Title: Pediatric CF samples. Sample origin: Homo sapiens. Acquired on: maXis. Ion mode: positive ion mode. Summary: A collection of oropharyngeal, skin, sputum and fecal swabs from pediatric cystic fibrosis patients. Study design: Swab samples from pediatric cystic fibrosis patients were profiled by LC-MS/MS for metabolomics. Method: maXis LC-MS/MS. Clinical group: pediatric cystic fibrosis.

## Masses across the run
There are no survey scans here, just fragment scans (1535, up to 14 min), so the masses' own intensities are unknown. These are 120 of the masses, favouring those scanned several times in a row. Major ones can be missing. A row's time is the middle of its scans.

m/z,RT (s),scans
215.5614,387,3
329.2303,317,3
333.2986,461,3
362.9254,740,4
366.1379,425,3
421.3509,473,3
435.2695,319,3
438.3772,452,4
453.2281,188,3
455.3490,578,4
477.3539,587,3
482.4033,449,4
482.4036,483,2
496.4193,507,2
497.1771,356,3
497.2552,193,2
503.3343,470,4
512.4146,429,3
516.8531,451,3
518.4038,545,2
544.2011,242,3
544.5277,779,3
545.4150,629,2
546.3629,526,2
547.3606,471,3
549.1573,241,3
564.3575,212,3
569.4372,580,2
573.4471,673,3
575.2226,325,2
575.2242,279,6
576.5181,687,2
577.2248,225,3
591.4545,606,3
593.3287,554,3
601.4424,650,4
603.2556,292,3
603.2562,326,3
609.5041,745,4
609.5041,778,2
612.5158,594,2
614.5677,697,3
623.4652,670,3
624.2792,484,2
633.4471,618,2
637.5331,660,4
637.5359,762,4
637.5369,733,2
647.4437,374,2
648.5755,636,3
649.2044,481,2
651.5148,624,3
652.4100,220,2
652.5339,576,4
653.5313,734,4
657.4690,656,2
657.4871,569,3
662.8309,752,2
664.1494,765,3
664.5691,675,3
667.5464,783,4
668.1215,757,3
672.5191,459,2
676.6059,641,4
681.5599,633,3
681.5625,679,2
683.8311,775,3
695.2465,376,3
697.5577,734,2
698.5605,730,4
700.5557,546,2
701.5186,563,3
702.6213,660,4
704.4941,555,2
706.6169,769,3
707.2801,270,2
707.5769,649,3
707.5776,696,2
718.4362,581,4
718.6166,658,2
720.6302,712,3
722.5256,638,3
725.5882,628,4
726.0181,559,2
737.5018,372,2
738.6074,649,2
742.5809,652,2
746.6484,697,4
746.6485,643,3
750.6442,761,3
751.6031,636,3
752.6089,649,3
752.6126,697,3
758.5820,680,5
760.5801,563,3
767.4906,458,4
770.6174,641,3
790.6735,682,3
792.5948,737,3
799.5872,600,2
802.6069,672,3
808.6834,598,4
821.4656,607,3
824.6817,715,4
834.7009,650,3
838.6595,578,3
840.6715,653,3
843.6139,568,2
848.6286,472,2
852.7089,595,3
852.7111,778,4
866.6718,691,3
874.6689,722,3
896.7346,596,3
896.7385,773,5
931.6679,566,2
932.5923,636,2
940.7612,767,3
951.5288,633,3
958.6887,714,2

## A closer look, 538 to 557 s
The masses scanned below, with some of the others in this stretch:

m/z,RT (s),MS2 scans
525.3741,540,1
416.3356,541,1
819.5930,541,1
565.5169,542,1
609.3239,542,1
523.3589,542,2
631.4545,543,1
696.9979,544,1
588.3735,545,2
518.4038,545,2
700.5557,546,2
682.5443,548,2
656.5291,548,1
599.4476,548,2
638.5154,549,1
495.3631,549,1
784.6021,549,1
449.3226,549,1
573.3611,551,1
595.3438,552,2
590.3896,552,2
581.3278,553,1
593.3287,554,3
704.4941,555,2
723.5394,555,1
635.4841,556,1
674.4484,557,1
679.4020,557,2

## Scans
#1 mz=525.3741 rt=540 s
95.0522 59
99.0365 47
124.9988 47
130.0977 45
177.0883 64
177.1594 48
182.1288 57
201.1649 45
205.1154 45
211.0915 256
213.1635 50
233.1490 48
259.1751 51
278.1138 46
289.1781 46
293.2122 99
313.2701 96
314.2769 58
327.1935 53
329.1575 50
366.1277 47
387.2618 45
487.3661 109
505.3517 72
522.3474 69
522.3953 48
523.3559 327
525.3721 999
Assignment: The ion is C28H54NaO7+. This ion alone may not settle the call.

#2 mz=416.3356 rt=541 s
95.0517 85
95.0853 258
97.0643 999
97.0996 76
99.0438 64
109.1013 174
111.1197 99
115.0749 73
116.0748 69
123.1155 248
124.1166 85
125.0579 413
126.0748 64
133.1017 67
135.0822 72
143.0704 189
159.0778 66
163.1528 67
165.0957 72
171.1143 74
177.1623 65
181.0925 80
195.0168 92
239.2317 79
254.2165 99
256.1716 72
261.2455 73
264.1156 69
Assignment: The ion is C23H46NO5+. Estimated probability 0.93.

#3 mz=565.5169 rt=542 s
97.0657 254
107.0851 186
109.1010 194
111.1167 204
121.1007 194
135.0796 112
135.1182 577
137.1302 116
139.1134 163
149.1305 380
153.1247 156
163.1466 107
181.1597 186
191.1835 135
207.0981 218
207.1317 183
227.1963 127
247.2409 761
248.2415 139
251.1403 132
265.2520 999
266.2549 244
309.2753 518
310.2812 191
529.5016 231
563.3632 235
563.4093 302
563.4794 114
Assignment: Peaks explained: 265.2520 C18H33O+, 247.2409 C18H31+, 121.1007 C9H13+, 111.1167 C8H15+, 109.1010 C8H13+, 107.0851 C8H11+. The ion is C36H69O4+.

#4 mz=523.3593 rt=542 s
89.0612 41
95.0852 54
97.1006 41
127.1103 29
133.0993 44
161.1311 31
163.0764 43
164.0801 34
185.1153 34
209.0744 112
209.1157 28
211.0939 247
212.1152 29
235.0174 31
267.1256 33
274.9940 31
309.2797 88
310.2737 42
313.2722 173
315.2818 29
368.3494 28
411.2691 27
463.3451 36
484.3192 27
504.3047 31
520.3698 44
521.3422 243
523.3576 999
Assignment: Assigned product ions: 313.2722 C19H37O3+, 211.0939 C9H16NaO4+, 97.1006 C7H13+, 95.0852 C7H11+. Tentative composition C28H52NaO7+.

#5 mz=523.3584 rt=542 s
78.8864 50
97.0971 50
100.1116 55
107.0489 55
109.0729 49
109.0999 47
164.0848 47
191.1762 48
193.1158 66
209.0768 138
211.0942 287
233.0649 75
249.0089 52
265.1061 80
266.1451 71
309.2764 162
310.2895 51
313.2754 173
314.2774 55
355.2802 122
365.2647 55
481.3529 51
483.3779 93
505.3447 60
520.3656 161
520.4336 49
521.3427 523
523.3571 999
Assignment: Tentative composition C28H52NaO7+. This scan alone may not settle the call.

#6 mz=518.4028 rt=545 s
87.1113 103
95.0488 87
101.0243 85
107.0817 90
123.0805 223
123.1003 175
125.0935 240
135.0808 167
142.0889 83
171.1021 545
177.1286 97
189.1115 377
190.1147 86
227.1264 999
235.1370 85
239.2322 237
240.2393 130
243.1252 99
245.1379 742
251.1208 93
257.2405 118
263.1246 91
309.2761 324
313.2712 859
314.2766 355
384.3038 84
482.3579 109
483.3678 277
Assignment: Mass differences fit H2O + NH3 to 483.3678. Fragment formulas: 313.2712 C19H37O3+, 245.1379 C12H21O5+, 227.1264 C12H19O4+. Tentative composition C28H56NO7+.

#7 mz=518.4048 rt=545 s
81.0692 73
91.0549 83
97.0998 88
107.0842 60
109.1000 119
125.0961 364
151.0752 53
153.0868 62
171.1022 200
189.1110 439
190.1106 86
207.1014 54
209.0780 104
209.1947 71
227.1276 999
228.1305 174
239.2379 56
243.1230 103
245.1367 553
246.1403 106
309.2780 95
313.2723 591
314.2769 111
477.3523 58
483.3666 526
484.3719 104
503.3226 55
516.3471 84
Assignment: Mass differences fit H2O + NH3 to 483.3666. Tentative composition C28H56NO7+.

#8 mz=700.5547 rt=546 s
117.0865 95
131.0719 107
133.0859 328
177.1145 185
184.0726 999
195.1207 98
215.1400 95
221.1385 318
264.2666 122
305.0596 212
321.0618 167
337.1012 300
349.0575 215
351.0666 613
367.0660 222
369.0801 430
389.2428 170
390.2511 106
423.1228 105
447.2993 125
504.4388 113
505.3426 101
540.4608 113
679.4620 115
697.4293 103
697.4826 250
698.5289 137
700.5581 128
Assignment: Small ions: 133.0859 C6H13O3+. Commonly read as 133.0859 (polyethylene glycol unit), though other structures fit. No confident formula. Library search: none.

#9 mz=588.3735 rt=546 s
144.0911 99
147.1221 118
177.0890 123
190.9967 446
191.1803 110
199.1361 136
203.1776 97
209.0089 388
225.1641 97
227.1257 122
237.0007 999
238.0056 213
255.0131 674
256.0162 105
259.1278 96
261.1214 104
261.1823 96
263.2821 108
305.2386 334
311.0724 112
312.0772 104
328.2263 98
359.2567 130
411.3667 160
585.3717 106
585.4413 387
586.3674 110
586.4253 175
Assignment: No confident formula. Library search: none.

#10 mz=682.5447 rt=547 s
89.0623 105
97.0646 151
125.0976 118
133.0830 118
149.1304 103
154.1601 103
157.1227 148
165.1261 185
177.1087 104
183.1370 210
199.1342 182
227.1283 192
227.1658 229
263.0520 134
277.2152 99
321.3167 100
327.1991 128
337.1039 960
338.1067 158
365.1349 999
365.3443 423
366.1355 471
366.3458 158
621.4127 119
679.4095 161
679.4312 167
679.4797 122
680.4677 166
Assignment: Tentative composition C36H76NO10+. This ion alone may not settle the call.

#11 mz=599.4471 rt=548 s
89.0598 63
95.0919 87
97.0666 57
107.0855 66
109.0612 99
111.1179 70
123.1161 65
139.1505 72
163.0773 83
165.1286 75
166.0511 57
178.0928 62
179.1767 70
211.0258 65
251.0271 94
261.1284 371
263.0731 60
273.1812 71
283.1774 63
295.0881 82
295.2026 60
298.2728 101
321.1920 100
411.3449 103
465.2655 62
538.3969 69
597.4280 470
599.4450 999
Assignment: Small ions: 123.1161 C9H15+, 107.0855 C8H11+, 89.0598 C4H9O2+. No confident formula. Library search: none.

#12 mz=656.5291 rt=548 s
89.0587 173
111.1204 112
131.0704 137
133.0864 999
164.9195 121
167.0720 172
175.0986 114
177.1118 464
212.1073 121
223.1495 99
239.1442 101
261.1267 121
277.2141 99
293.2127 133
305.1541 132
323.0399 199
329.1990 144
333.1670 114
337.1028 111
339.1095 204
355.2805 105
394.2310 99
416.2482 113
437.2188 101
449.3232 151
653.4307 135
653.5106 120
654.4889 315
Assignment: Assigned ions: 416.2482 C17H38NO10+, 212.1073 C14H14NO+, 131.0704 C6H11O3+. Tentative composition C34H74NO10+. Estimated probability 0.64.
Chance of each structure for C34H70O10 [M+NH4]+:
- CCCCCCCCCCCCCCCCOCCOCCOCCOCCOCCOCCOCCOCCOCCO, p=13%
- not listed, p=87%

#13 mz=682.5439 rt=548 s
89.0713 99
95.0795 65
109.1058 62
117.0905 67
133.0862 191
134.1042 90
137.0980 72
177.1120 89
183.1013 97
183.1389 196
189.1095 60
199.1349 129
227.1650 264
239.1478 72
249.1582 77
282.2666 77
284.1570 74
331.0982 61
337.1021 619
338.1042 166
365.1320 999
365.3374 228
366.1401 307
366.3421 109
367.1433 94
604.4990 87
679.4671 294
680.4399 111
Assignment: Tentative composition C36H76NO10+. This ion alone may not settle the call.

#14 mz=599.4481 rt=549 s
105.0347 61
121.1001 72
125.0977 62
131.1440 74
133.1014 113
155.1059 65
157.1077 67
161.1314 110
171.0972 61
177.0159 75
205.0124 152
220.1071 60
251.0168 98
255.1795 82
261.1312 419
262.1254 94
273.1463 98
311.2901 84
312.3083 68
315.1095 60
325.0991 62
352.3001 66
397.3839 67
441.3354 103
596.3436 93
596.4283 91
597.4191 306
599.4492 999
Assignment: Small ions: 161.1314 C12H17+, 157.1077 C6H13N4O+, 133.1014 C10H13+, 121.1001 C9H13+. No confident formula. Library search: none.

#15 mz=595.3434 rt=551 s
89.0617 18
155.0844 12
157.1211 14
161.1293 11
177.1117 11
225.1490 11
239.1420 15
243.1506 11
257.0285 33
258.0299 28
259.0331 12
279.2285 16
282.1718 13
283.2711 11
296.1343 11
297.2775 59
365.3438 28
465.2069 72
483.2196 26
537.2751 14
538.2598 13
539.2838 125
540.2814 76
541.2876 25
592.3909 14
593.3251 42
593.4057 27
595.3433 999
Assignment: Small ions: 155.0844 C12H11+. No confident formula. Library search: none.

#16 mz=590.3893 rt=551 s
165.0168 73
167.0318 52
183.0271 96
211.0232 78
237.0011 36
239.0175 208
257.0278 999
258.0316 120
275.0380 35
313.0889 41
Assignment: Peaks explained: 257.0278 C10H9O8+, 239.0175 C10H7O7+, 211.0232 C9H7O6+, 165.0168 C8H5O4+. Tentative composition C30H56NO10+. Estimated probability 0.69.

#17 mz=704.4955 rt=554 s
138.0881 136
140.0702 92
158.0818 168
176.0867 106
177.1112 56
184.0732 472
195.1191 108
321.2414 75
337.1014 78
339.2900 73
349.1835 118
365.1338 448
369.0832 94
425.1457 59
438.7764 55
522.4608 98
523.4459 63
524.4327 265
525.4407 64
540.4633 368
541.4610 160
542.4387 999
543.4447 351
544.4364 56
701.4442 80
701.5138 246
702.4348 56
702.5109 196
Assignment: Mass differences fit C6H12O6 to 524.4327. Small ions: 140.0702 C7H10NO2+. No confident formula. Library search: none.

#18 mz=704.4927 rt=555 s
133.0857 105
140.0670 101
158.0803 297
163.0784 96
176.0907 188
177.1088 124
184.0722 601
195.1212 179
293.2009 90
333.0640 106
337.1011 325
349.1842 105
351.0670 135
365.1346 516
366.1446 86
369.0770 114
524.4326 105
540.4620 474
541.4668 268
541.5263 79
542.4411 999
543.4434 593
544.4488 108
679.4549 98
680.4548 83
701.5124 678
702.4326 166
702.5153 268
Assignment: Mass differences fit C6H10O5 to 542.4411, C6H12O6 to 524.4326. Small ions: 133.0857 C6H13O3+. No confident formula. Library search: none.

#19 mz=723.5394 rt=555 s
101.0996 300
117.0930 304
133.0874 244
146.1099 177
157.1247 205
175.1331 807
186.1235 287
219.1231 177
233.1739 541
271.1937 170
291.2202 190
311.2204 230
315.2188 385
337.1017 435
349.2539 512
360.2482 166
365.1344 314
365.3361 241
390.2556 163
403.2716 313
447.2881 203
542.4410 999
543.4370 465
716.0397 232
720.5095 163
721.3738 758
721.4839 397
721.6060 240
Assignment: Tentative composition C42H75O9+. This ion alone may not settle the call.

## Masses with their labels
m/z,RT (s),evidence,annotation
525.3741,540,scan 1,probably C28H54NaO7+
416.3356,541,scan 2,C23H46NO5+
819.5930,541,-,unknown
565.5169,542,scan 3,probably C36H69O4+
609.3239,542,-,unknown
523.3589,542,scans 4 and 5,tentatively C28H52NaO7+
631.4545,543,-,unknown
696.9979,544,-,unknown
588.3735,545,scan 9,unknown
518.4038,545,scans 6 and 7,tentatively C28H56NO7+
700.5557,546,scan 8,unknown
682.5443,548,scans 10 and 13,tentatively C36H76NO10+
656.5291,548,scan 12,tentatively C34H74NO10+
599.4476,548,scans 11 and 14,unknown
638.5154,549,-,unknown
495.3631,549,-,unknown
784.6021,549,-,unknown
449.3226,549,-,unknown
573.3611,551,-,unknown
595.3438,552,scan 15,unknown
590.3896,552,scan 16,tentatively C30H56NO10+
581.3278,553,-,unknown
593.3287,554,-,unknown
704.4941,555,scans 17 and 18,unknown
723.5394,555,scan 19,tentatively C42H75O9+
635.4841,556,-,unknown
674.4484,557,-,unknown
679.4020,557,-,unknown